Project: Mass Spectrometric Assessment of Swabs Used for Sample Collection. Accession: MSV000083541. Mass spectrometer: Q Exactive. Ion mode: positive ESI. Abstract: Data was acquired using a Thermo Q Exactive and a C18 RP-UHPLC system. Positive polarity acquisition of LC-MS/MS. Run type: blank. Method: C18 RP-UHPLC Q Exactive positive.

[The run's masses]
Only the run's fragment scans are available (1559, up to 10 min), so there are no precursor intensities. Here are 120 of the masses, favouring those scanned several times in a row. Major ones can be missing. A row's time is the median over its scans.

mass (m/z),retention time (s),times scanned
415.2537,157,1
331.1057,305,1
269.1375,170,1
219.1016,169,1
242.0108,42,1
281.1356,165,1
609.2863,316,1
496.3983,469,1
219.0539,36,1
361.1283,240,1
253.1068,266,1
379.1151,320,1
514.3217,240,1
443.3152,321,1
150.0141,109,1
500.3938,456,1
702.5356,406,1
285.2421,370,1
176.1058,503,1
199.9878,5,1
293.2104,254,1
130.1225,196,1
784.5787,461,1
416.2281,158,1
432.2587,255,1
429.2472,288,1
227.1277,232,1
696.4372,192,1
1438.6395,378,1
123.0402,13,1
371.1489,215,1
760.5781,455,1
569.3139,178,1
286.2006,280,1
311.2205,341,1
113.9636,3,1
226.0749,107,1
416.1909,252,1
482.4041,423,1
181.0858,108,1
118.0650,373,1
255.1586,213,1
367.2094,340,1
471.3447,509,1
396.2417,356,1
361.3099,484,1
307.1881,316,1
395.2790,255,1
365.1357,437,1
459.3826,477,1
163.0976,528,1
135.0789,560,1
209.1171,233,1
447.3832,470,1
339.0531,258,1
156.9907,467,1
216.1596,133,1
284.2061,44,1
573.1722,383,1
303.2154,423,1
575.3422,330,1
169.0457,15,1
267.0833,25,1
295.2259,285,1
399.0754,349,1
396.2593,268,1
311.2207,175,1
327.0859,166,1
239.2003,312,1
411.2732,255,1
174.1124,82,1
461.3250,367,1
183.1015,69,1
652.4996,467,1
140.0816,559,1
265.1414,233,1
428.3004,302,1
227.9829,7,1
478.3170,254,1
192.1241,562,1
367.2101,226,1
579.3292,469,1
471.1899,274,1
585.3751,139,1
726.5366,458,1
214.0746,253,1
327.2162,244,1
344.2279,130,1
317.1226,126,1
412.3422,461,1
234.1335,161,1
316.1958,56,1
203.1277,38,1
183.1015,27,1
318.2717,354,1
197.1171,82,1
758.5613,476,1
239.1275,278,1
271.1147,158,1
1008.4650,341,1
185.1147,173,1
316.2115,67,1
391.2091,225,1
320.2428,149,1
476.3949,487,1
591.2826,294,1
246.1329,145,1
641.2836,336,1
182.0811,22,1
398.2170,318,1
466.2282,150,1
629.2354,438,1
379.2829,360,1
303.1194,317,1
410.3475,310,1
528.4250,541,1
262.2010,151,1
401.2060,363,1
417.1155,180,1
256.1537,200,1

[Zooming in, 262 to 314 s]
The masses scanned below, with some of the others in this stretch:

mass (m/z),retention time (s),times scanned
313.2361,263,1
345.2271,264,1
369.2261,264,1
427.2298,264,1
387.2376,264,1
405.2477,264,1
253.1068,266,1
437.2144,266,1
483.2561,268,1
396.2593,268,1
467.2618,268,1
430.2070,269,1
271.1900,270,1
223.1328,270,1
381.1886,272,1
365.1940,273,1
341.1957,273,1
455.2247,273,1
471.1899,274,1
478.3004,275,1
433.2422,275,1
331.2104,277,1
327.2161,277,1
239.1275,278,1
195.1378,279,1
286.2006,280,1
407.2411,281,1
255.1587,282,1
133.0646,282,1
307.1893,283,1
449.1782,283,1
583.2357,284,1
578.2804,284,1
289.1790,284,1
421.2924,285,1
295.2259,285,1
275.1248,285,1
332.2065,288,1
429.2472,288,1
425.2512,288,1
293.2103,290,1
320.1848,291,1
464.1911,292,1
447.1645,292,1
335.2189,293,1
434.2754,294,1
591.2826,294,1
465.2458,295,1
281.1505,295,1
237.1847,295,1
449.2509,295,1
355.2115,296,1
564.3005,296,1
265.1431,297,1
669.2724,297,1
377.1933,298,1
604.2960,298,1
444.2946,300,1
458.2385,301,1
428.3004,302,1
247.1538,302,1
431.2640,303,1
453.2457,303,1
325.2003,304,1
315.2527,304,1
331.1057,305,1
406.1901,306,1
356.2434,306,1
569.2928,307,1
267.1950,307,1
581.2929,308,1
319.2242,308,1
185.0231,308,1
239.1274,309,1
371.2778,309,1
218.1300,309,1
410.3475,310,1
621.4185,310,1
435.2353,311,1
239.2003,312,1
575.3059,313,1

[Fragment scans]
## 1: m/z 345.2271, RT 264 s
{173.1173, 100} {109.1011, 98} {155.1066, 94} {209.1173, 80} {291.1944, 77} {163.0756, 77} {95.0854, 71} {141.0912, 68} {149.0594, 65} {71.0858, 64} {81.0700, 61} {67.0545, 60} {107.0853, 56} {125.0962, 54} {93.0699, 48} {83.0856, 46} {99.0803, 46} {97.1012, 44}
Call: Best ion formula, uncertain: C18H33O6+. This ion alone may not settle the call.
Assigned peaks:
67.0545 = C5H7+
71.0858 = C5H11+
81.0700 = C6H9+
83.0856 = C6H11+
93.0699 = C7H9+
95.0854 = C7H11+
97.1012 = C7H13+
99.0803 = C6H11O+
107.0853 = C8H11+
109.1011 = C8H13+
125.0962 = C8H13O+
141.0912 = C8H13O2+
149.0594 = C9H9O2+
155.1066 = C9H15O2+ loss of C9H18O4
163.0756 = C10H11O2+
173.1173 = C9H17O3+ loss of C9H16O3
291.1944 = C18H27O3+ loss of 3 H2O

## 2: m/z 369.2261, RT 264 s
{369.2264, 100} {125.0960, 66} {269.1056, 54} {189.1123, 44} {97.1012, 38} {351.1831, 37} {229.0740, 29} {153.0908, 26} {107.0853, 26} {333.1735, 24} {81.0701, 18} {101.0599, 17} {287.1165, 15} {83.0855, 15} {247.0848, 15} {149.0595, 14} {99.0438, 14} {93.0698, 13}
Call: Best ion formula, uncertain: C20H33O6+. This ion alone may not settle the call.
Assigned peaks:
81.0701 = C6H9+
83.0855 = C6H11+
93.0698 = C7H9+
97.1012 = C7H13+
99.0438 = C5H7O2+
101.0599 = C5H9O2+
107.0853 = C8H11+
125.0960 = C8H13O+
149.0595 = C9H9O2+
153.0908 = C9H13O2+
189.1123 = C9H17O4+ loss of C11H16O2
369.2264 = C20H33O6+ precursor

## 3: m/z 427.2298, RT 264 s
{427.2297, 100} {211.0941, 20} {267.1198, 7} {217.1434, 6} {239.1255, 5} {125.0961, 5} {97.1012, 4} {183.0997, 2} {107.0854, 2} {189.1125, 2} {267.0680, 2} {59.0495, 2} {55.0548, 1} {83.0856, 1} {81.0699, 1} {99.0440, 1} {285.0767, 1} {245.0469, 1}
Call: Best ion formula, uncertain: C20H36NaO8+.
Assigned peaks:
55.0548 = C4H7+
59.0495 = C3H7O+
81.0699 = C6H9+
83.0856 = C6H11+
97.1012 = C7H13+
99.0440 = C5H7O2+
107.0854 = C8H11+
125.0961 = C8H13O+
183.0997 = C8H16NaO3+
189.1125 = C9H17O4+
211.0941 = C9H16NaO4+
217.1434 = C11H21O4+
239.1255 = C11H20NaO4+ loss of C9H16O4
267.1198 = C12H20NaO5+ loss of C8H16O3
427.2297 = C20H36NaO8+ precursor

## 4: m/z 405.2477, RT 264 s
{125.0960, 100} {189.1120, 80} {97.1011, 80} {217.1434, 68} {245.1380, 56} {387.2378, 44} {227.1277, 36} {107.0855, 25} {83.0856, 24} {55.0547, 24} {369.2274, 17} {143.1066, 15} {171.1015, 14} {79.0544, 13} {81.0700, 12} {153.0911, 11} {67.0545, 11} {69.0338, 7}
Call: Best ion formula, uncertain: C20H37O8+.
Assigned peaks:
55.0547 = C4H7+
67.0545 = C5H7+
69.0338 = C4H5O+
79.0544 = C6H7+
81.0700 = C6H9+
83.0856 = C6H11+
97.1011 = C7H13+
107.0855 = C8H11+
125.0960 = C8H13O+
143.1066 = C8H15O2+
153.0911 = C9H13O2+
171.1015 = C9H15O3+
189.1120 = C9H17O4+
217.1434 = C11H21O4+ loss of C9H16O4
227.1277 = C12H19O4+ loss of C8H18O4
245.1380 = C12H21O5+ loss of C8H16O3
369.2274 = C20H33O6+ loss of 2 H2O
387.2378 = C20H35O7+ loss of H2O

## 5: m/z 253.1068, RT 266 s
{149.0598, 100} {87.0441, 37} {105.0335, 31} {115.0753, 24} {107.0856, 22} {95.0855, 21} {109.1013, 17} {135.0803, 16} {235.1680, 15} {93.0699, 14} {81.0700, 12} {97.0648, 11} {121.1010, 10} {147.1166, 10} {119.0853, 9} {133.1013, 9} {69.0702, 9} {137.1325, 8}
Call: Best ion formula, uncertain: C13H17O5+. Possibly formed in the source.
Assigned peaks:
69.0702 = C5H9+ loss of C8H8O5
81.0700 = C6H9+ loss of C7H8O5
87.0441 = C4H7O2+ loss of C9H10O3
93.0699 = C7H9+ loss of C6H8O5
95.0855 = C7H11+ loss of C6H6O5
97.0648 = C6H9O+ loss of C7H8O4
105.0335 = C7H5O+ loss of C6H12O4
107.0856 = C8H11+ loss of C5H6O5
109.1013 = C8H13+ loss of C5H4O5
115.0753 = C6H11O2+ loss of C7H6O3
119.0853 = C9H11+ loss of C4H6O5
121.1010 = C9H13+ loss of C4H4O5
133.1013 = C10H13+ loss of C3H4O5
135.0803 = C9H11O+ loss of C4H6O4
137.1325 = C10H17+ loss of C3O5
147.1166 = C11H15+ loss of C2H2O5
149.0598 = C9H9O2+ loss of C4H8O3

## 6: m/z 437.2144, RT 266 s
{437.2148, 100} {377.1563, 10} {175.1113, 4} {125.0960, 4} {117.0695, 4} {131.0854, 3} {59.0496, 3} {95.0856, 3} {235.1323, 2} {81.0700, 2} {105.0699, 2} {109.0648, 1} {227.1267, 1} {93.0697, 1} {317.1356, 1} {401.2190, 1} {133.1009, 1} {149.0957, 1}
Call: Likely formula C21H34O8 ([M+Na]+, ion C21H34NaO8+).
Assigned peaks:
59.0496 = C3H7O+
81.0700 = C6H9+
93.0697 = C7H9+
95.0856 = C7H11+
105.0699 = C8H9+
109.0648 = C7H9O+
117.0695 = C9H9+
125.0960 = C8H13O+
131.0854 = C10H11+
133.1009 = C10H13+
149.0957 = C10H13O+
175.1113 = C12H15O+
227.1267 = C12H19O4+
235.1323 = C14H19O3+
317.1356 = C16H22NaO5+ loss of C5H12O3
377.1563 = C18H26NaO7+ loss of C3H8O
437.2148 = C21H34NaO8+ precursor

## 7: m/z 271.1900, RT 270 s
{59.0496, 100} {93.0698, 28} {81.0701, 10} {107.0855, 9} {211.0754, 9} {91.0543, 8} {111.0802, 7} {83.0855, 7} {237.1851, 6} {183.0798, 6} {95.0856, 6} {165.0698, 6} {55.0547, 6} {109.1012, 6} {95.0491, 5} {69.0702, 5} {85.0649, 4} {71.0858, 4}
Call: Likely formula C15H26O4 ([M+H]+, ion C15H27O4+).
Assigned peaks:
55.0547 = C4H7+
59.0496 = C3H7O+
69.0702 = C5H9+
81.0701 = C6H9+ loss of C9H18O4
83.0855 = C6H11+ loss of C9H16O4
85.0649 = C5H9O+ loss of C10H18O3
91.0543 = C7H7+
93.0698 = C7H9+ loss of C8H18O4
95.0491 = C6H7O+ loss of C9H20O3
95.0856 = C7H11+ loss of C8H16O4
107.0855 = C8H11+ loss of C7H16O4
109.1012 = C8H13+ loss of C7H14O4
111.0802 = C7H11O+ loss of C8H16O3

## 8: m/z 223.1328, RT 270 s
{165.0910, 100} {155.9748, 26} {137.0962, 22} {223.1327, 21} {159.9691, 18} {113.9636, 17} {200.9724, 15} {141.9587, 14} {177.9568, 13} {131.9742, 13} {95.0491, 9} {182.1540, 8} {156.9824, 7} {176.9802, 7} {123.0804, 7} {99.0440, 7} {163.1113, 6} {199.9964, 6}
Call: Best ion formula, uncertain: C13H19O3+. Possibly formed in the source.
Assigned peaks:
95.0491 = C6H7O+ loss of C7H12O2
99.0440 = C5H7O2+ loss of C8H12O
123.0804 = C8H11O+ loss of C5H8O2
137.0962 = C9H13O+ loss of C4H6O2
163.1113 = C11H15O+ loss of C2H4O2
165.0910 = C10H13O2+ loss of C3H6O
223.1327 = C13H19O3+ precursor

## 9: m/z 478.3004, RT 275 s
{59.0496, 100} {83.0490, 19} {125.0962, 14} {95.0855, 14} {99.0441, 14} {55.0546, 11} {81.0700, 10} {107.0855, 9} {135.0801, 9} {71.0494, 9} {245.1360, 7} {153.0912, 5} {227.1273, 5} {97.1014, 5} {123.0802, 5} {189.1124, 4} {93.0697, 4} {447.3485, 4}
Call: Likely formula C23H40O9 ([M+NH4]+, ion C23H44NO9+).
Assigned peaks:
55.0546 = C4H7+
59.0496 = C3H7O+
71.0494 = C4H7O+
81.0700 = C6H9+
83.0490 = C5H7O+
93.0697 = C7H9+
95.0855 = C7H11+
97.1014 = C7H13+
99.0441 = C5H7O2+
107.0855 = C8H11+
123.0802 = C8H11O+
125.0962 = C8H13O+
135.0801 = C9H11O+
153.0912 = C9H13O2+
189.1124 = C9H17O4+
227.1273 = C12H19O4+

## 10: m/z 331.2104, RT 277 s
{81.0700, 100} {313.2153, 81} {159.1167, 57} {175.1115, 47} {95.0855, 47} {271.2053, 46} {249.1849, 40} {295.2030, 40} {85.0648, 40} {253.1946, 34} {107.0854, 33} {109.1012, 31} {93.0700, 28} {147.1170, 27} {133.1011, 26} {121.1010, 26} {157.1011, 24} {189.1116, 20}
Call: Best ion formula, uncertain: C13H27N6O4+. The call may need more than this one scan.
Assigned peaks:
81.0700 = C6H9+
85.0648 = C5H9O+
93.0700 = C7H9+
95.0855 = C7H11+
107.0854 = C8H11+
109.1012 = C8H13+
121.1010 = C9H13+
189.1116 = C9H17O4+ loss of C4H10N6

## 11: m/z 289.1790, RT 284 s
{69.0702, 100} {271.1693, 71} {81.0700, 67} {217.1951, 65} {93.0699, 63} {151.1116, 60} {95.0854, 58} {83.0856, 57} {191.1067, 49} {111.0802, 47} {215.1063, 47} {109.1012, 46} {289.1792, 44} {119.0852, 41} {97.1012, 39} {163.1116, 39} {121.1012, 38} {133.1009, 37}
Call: The ion is C18H25O3+. This scan alone may not settle the call.
Assigned peaks:
69.0702 = C5H9+
81.0700 = C6H9+
83.0856 = C6H11+
93.0699 = C7H9+ loss of C11H16O3
95.0854 = C7H11+ loss of C11H14O3
97.1012 = C7H13+ loss of C11H12O3
109.1012 = C8H13+ loss of C10H12O3
111.0802 = C7H11O+ loss of C11H14O2
119.0852 = C9H11+ loss of C9H14O3
121.1012 = C9H13+ loss of C9H12O3
133.1009 = C10H13+ loss of C8H12O3
151.1116 = C10H15O+ loss of C8H10O2
163.1116 = C11H15O+ loss of C7H10O2
191.1067 = C12H15O2+ loss of C6H10O
215.1063 = C14H15O2+ loss of C4H10O
217.1951 = C16H25+ loss of C2O3
271.1693 = C18H23O2+ loss of H2O
289.1792 = C18H25O3+ precursor

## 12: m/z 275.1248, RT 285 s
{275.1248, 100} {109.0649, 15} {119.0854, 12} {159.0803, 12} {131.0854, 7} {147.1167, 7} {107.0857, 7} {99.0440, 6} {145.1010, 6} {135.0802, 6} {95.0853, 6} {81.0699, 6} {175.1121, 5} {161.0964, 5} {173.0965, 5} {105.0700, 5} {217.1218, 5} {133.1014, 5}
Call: Best ion formula, uncertain: C14H20NaO4+.
Assigned peaks:
81.0699 = C6H9+ loss of C8H11NaO4
95.0853 = C7H11+ loss of C7H9NaO4
99.0440 = C5H7O2+ loss of C9H13NaO2
105.0700 = C8H9+ loss of C6H11NaO4
107.0857 = C8H11+ loss of C6H9NaO4
109.0649 = C7H9O+ loss of C7H11NaO3
119.0854 = C9H11+ loss of C5H9NaO4
131.0854 = C10H11+ loss of C4H9NaO4
133.1014 = C10H13+ loss of C4H7NaO4
135.0802 = C9H11O+ loss of C5H9NaO3
145.1010 = C11H13+ loss of C3H7NaO4
147.1167 = C11H15+ loss of C3H5NaO4
159.0803 = C11H11O+
161.0964 = C11H13O+ loss of C3H7NaO3
173.0965 = C12H13O+
175.1121 = C12H15O+ loss of C2H5NaO3
217.1218 = C14H17O2+
275.1248 = C14H20NaO4+ precursor

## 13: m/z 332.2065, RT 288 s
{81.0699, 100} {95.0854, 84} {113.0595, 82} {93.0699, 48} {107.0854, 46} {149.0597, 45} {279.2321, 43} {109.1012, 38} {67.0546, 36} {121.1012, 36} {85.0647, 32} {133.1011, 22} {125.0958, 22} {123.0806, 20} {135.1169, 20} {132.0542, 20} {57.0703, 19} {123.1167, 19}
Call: Best ion formula, uncertain: C16H30NO6+. This ion alone may not settle the call.
Assigned peaks:
57.0703 = C4H9+
67.0546 = C5H7+
81.0699 = C6H9+
85.0647 = C5H9O+
93.0699 = C7H9+
95.0854 = C7H11+
107.0854 = C8H11+
109.1012 = C8H13+
113.0595 = C6H9O2+
121.1012 = C9H13+
123.0806 = C8H11O+
123.1167 = C9H15+
125.0958 = C8H13O+
133.1011 = C10H13+
135.1169 = C10H15+ loss of C6H15NO6
149.0597 = C9H9O2+

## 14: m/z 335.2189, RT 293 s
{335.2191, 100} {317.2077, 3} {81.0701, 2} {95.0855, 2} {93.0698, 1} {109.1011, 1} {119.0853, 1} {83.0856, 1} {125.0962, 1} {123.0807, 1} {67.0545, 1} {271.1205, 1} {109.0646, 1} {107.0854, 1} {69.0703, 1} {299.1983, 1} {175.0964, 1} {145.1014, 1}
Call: Likely formula C18H32O4 ([M+Na]+, ion C18H32NaO4+).
Assigned peaks:
67.0545 = C5H7+
69.0703 = C5H9+
81.0701 = C6H9+
83.0856 = C6H11+
93.0698 = C7H9+
95.0855 = C7H11+
107.0854 = C8H11+
109.0646 = C7H9O+
109.1011 = C8H13+
119.0853 = C9H11+
123.0807 = C8H11O+
125.0962 = C8H13O+
145.1014 = C11H13+
175.0964 = C8H15O4+ loss of C10H17Na
317.2077 = C18H30NaO3+ loss of H2O
335.2191 = C18H32NaO4+ precursor

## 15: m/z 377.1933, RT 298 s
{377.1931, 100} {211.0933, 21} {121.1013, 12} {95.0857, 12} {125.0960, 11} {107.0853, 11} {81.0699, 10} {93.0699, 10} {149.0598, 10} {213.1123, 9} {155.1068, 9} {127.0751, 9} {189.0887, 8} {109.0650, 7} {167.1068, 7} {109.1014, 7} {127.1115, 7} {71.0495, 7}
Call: Likely formula C19H30O6 ([M+Na]+, ion C19H30NaO6+).
Assigned peaks:
71.0495 = C4H7O+
81.0699 = C6H9+
93.0699 = C7H9+
95.0857 = C7H11+
107.0853 = C8H11+
109.0650 = C7H9O+
109.1014 = C8H13+
121.1013 = C9H13+
125.0960 = C8H13O+
127.0751 = C7H11O2+
127.1115 = C8H15O+
149.0598 = C9H9O2+
155.1068 = C9H15O2+
167.1068 = C10H15O2+
189.0887 = C10H14NaO2+ loss of C9H16O4
211.0933 = C9H16NaO4+ loss of C10H14O2
213.1123 = C11H17O4+ loss of C8H13NaO2
377.1931 = C19H30NaO6+ precursor

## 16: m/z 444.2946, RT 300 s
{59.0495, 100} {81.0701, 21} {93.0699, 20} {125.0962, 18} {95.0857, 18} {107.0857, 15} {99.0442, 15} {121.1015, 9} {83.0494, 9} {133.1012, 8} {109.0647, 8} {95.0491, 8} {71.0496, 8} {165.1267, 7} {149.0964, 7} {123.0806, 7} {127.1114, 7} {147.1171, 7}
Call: Likely formula C23H38O7 ([M+NH4]+, ion C23H42NO7+).
Assigned peaks:
59.0495 = C3H7O+
71.0496 = C4H7O+
81.0701 = C6H9+
83.0494 = C5H7O+
93.0699 = C7H9+
95.0491 = C6H7O+
95.0857 = C7H11+
99.0442 = C5H7O2+
107.0857 = C8H11+
109.0647 = C7H9O+
121.1015 = C9H13+
123.0806 = C8H11O+
125.0962 = C8H13O+
127.1114 = C8H15O+
133.1012 = C10H13+
147.1171 = C11H15+
149.0964 = C10H13O+
165.1267 = C11H17O+

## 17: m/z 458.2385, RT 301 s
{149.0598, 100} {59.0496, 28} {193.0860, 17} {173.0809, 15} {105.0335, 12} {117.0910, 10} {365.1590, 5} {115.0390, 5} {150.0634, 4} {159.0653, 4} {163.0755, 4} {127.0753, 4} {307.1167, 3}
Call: Likely formula C22H32O9 ([M+NH4]+, ion C22H36NO9+). Likely class: Benzene and substituted derivatives.
Assigned peaks:
59.0496 = C3H7O+
105.0335 = C7H5O+
115.0390 = C5H7O3+
117.0910 = C6H13O2+
149.0598 = C9H9O2+
173.0809 = C8H13O4+
193.0860 = C11H13O3+
365.1590 = C19H25O7+

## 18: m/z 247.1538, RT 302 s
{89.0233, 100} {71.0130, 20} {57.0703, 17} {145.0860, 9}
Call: Likely formula C12H22O5 ([M+H]+, ion C12H23O5+).
Chance of each structure for C12H22O5 [M+H]+:
dibutyl (s)-malate, CCCCOC(=O)CC(O)C(=O)OCCCC: 58%
other: 42%
Assigned peaks:
57.0703 = C4H9+ loss of C8H14O5
71.0130 = C3H3O2+ loss of C9H20O3
89.0233 = C3H5O3+ loss of C9H18O2
145.0860 = C7H13O3+ loss of C5H10O2

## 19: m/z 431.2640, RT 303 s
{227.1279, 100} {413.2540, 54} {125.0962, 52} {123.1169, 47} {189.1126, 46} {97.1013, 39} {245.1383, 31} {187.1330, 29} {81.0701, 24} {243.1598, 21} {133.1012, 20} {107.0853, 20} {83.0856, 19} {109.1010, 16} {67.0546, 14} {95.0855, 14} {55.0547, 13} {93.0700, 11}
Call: Best ion formula, uncertain: C22H39O8+.
Assigned peaks:
55.0547 = C4H7+
67.0546 = C5H7+
81.0701 = C6H9+
83.0856 = C6H11+
93.0700 = C7H9+
95.0855 = C7H11+
97.1013 = C7H13+
107.0853 = C8H11+
109.1010 = C8H13+
123.1169 = C9H15+
125.0962 = C8H13O+
133.1012 = C10H13+
187.1330 = C10H19O3+
189.1126 = C9H17O4+
227.1279 = C12H19O4+
243.1598 = C13H23O4+ loss of C9H16O4
245.1383 = C12H21O5+ loss of C10H18O3
413.2540 = C22H37O7+ loss of H2O

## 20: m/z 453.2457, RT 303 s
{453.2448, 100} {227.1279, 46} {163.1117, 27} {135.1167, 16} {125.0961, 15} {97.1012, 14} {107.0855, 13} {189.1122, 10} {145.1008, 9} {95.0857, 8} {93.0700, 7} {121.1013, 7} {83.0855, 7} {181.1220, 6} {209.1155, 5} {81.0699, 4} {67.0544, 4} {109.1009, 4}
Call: The ion is C22H38NaO8+. This ion alone may not settle the call.
Assigned peaks:
67.0544 = C5H7+
81.0699 = C6H9+
83.0855 = C6H11+
93.0700 = C7H9+
95.0857 = C7H11+
97.1012 = C7H13+
107.0855 = C8H11+
109.1009 = C8H13+
121.1013 = C9H13+
125.0961 = C8H13O+
135.1167 = C10H15+
145.1008 = C11H13+
163.1117 = C11H15O+
181.1220 = C11H17O2+
189.1122 = C9H17O4+
209.1155 = C10H18NaO3+
227.1279 = C12H19O4+
453.2448 = C22H38NaO8+ precursor

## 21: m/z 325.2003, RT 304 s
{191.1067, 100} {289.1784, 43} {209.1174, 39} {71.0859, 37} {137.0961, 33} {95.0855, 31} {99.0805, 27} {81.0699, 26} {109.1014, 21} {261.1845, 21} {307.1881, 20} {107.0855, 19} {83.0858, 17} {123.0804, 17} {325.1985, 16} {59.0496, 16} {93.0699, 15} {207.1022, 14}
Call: The ion is C18H29O5+.
Assigned peaks:
59.0496 = C3H7O+
71.0859 = C5H11+
81.0699 = C6H9+
83.0858 = C6H11+
93.0699 = C7H9+
95.0855 = C7H11+
99.0805 = C6H11O+
107.0855 = C8H11+
109.1014 = C8H13+
123.0804 = C8H11O+
137.0961 = C9H13O+ loss of C9H16O4
191.1067 = C12H15O2+ loss of C6H14O3
207.1022 = C12H15O3+ loss of C6H14O2
209.1174 = C12H17O3+ loss of C6H12O2
261.1845 = C17H25O2+ loss of CH2O2 + H2O
289.1784 = C18H25O3+ loss of 2 H2O
325.1985 = C18H29O5+ precursor

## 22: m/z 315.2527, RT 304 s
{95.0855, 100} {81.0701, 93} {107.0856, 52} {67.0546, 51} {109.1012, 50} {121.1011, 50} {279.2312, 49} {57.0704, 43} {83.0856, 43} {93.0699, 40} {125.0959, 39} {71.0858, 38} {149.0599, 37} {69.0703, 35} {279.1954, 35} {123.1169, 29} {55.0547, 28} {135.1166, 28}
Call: Likely formula C18H34O4 ([M+H]+, ion C18H35O4+).
Assigned peaks:
55.0547 = C4H7+
57.0704 = C4H9+
67.0546 = C5H7+
69.0703 = C5H9+
71.0858 = C5H11+
81.0701 = C6H9+
83.0856 = C6H11+
93.0699 = C7H9+
95.0855 = C7H11+
107.0856 = C8H11+
109.1012 = C8H13+
121.1011 = C9H13+
123.1169 = C9H15+ loss of C9H20O4
125.0959 = C8H13O+ loss of C10H22O3
135.1166 = C10H15+
279.2312 = C18H31O2+ loss of 2 H2O

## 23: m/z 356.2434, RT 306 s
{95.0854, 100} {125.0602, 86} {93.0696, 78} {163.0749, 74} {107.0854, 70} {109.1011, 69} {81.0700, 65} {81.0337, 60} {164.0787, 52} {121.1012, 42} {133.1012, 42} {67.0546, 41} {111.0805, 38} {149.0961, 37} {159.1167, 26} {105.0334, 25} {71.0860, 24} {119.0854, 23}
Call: Best ion formula, uncertain: C19H34NO5+.
Assigned peaks:
67.0546 = C5H7+
71.0860 = C5H11+
81.0337 = C5H5O+
81.0700 = C6H9+
93.0696 = C7H9+
95.0854 = C7H11+
105.0334 = C7H5O+
107.0854 = C8H11+
109.1011 = C8H13+
111.0805 = C7H11O+
119.0854 = C9H11+
121.1012 = C9H13+
125.0602 = C7H9O2+
133.1012 = C10H13+
149.0961 = C10H13O+
159.1167 = C12H15+
163.0749 = C10H11O2+

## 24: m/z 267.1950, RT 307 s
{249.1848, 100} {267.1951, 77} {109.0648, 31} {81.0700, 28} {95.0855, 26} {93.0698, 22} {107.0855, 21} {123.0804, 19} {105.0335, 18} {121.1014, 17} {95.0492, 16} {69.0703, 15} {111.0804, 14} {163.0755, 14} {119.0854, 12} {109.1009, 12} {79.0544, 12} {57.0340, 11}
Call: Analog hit: FA 18:2;O3 | [M+H-2H2O]+ | delta -26.0157 | -C2H2. That gives C16H27O3+. The link is tentative.
Assigned peaks:
69.0703 = C5H9+ loss of C11H18O3
79.0544 = C6H7+ loss of C10H20O3
81.0700 = C6H9+ loss of C10H18O3
93.0698 = C7H9+ loss of C9H18O3
95.0492 = C6H7O+ loss of C10H20O2
95.0855 = C7H11+ loss of C9H16O3
107.0855 = C8H11+ loss of C8H16O3
109.0648 = C7H9O+ loss of C9H18O2
109.1009 = C8H13+ loss of C8H14O3
111.0804 = C7H11O+ loss of C9H16O2
119.0854 = C9H11+ loss of C7H16O3
121.1014 = C9H13+ loss of C7H14O3
123.0804 = C8H11O+ loss of C8H16O2
249.1848 = C16H25O2+ loss of H2O
267.1951 = C16H27O3+ precursor

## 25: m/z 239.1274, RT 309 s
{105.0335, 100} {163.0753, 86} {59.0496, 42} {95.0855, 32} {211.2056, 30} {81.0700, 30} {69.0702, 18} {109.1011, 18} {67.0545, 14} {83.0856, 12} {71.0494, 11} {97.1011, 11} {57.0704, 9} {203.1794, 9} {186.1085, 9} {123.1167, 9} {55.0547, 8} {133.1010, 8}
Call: Likely formula C13H18O4 ([M+H]+, ion C13H19O4+). Likely class: Benzene and substituted derivatives.
Assigned peaks:
55.0547 = C4H7+ loss of C9H12O4
57.0704 = C4H9+ loss of C9H10O4
59.0496 = C3H7O+ loss of C10H12O3
67.0545 = C5H7+ loss of C8H12O4
69.0702 = C5H9+ loss of C8H10O4
71.0494 = C4H7O+ loss of C9H12O3
81.0700 = C6H9+ loss of C7H10O4
83.0856 = C6H11+ loss of C7H8O4
95.0855 = C7H11+ loss of C6H8O4
97.1011 = C7H13+ loss of C6H6O4
105.0335 = C7H5O+ loss of C6H14O3
109.1011 = C8H13+ loss of C5H6O4
123.1167 = C9H15+ loss of C4H4O4
133.1010 = C10H13+ loss of C3H6O4
163.0753 = C10H11O2+ loss of C3H8O2

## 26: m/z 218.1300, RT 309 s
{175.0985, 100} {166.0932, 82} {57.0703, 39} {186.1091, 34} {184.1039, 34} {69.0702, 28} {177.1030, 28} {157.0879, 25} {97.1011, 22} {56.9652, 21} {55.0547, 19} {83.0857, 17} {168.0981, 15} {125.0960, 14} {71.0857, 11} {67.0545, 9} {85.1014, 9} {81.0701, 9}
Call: By mass alone: 125.0960 C8H13O+, 97.1011 C7H13+, 85.1014 C6H13+, 83.0857 C6H11+, 81.0701 C6H9+, 71.0857 C5H11+, 69.0702 C5H9+, 67.0545 C5H7+, 57.0703 C4H9+, 55.0547 C4H7+.

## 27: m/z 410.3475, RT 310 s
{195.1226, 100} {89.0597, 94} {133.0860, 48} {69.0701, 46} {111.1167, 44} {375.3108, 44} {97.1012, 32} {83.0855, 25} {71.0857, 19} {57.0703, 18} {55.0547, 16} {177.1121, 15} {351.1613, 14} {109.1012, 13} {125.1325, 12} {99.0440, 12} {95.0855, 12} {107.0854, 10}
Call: Likely formula C21H44O6 ([M+NH4]+, ion C21H48NO6+).
Assigned peaks:
55.0547 = C4H7+
57.0703 = C4H9+
69.0701 = C5H9+
71.0857 = C5H11+
83.0855 = C6H11+
95.0855 = C7H11+
97.1012 = C7H13+
99.0440 = C5H7O2+
107.0854 = C8H11+
109.1012 = C8H13+
111.1167 = C8H15+
125.1325 = C9H17+
195.1226 = C8H19O5+
375.3108 = C21H43O5+ loss of H2O + NH3

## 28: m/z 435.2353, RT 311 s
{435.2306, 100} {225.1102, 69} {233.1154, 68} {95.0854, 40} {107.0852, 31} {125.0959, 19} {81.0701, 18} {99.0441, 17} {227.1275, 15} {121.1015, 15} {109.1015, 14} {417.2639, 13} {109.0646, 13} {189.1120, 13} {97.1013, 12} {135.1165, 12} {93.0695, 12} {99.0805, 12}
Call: Formula candidates: C22H36NaO7+ 0.18. By mass alone: 135.1165 C10H15+, 121.1015 C9H13+, 109.1015 C8H13+, 107.0852 C8H11+, 99.0805 C6H11O+, 99.0441 C5H7O2+, 97.1013 C7H13+, 95.0854 C7H11+, 93.0695 C7H9+, 81.0701 C6H9+.

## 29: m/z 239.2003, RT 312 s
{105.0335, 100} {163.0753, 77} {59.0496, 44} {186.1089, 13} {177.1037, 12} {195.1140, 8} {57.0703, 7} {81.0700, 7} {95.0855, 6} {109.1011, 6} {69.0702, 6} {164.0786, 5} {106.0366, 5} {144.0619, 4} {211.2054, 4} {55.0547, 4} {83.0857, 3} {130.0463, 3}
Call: Likely formula C15H26O2 ([M+H]+, ion C15H27O2+).

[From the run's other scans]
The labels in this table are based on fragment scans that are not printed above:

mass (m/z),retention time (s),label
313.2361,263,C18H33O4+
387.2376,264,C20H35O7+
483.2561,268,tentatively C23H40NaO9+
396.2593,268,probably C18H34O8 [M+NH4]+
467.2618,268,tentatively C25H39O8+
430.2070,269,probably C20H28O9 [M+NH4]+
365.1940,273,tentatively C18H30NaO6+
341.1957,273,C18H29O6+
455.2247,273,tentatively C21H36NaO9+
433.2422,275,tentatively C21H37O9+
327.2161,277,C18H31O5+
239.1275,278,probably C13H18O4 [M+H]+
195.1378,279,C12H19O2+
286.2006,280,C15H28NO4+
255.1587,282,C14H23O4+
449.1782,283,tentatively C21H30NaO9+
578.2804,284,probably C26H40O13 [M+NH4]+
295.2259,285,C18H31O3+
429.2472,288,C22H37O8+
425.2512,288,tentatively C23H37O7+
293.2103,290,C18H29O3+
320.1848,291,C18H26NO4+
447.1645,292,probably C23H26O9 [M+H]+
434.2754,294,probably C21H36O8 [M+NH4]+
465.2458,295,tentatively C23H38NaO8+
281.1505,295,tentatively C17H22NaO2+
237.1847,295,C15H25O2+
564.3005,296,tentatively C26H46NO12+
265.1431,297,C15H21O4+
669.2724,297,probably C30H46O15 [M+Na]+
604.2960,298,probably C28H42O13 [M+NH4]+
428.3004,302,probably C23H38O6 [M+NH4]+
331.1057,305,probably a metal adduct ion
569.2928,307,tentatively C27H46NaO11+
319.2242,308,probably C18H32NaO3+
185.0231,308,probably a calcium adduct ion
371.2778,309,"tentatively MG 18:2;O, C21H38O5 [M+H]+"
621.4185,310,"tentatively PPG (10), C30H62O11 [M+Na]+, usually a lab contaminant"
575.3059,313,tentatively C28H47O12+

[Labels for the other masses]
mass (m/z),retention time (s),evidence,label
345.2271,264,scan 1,tentatively C18H33O6+
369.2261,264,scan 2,tentatively C20H33O6+
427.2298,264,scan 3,tentatively C20H36NaO8+
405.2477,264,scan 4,tentatively C20H37O8+
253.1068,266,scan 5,tentatively C13H17O5+
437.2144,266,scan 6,probably C21H34O8 [M+Na]+
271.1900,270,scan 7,probably C15H26O4 [M+H]+
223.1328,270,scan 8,tentatively C13H19O3+
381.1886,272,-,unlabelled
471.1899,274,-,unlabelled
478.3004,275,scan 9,probably C23H40O9 [M+NH4]+
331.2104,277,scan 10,tentatively C13H27N6O4+
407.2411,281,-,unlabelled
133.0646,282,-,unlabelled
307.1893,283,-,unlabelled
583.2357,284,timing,probably [M+Na]+ of the molecule that gives 578.2804 (C26H40O13)
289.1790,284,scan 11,probably C18H25O3+
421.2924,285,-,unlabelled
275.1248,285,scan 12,tentatively C14H20NaO4+
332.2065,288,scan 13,tentatively C16H30NO6+
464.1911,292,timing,probably [M+NH4]+ of the molecule that gives 447.1645 (C23H26O9)
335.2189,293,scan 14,probably C18H32O4 [M+Na]+
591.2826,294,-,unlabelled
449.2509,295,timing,probably [M+Na]+ of the molecule that gives 444.2946 (C23H38O7)
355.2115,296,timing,probably [M+H]+ of the molecule that gives 377.1933 (C19H30O6)
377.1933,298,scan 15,probably C19H30O6 [M+Na]+
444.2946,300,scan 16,probably C23H38O7 [M+NH4]+
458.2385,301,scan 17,probably C22H32O9 [M+NH4]+
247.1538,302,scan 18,probably C12H22O5 [M+H]+
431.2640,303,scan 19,tentatively C22H39O8+
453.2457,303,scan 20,probably C22H38NaO8+
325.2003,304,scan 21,C18H29O5+
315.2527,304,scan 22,probably C18H34O4 [M+H]+
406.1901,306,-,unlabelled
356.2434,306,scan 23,tentatively C19H34NO5+
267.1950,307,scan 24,C16H27O3+
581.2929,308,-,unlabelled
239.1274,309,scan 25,probably C13H18O4 [M+H]+
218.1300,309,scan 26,unlabelled
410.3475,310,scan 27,"probably C21H44O6 [M+NH4]+, in a PEG-type series, so probably a contaminant"
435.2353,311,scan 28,unlabelled
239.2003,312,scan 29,probably C15H26O2 [M+H]+

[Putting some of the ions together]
- At 284 s, 2 masses probably come from one molecule, C26H40O13: 578.2804 [M+NH4]+ and 583.2357 [M+Na]+.
- At 292 s, 2 masses probably come from one molecule, C23H26O9: 447.1645 [M+H]+ and 464.1911 [M+NH4]+.
- At 298 s, 2 masses probably come from one molecule, C19H30O6: 377.1933 [M+Na]+ and 355.2115 [M+H]+.
- At 300 s, 2 masses probably come from one molecule, C23H38O7: 444.2946 [M+NH4]+ and 449.2509 [M+Na]+.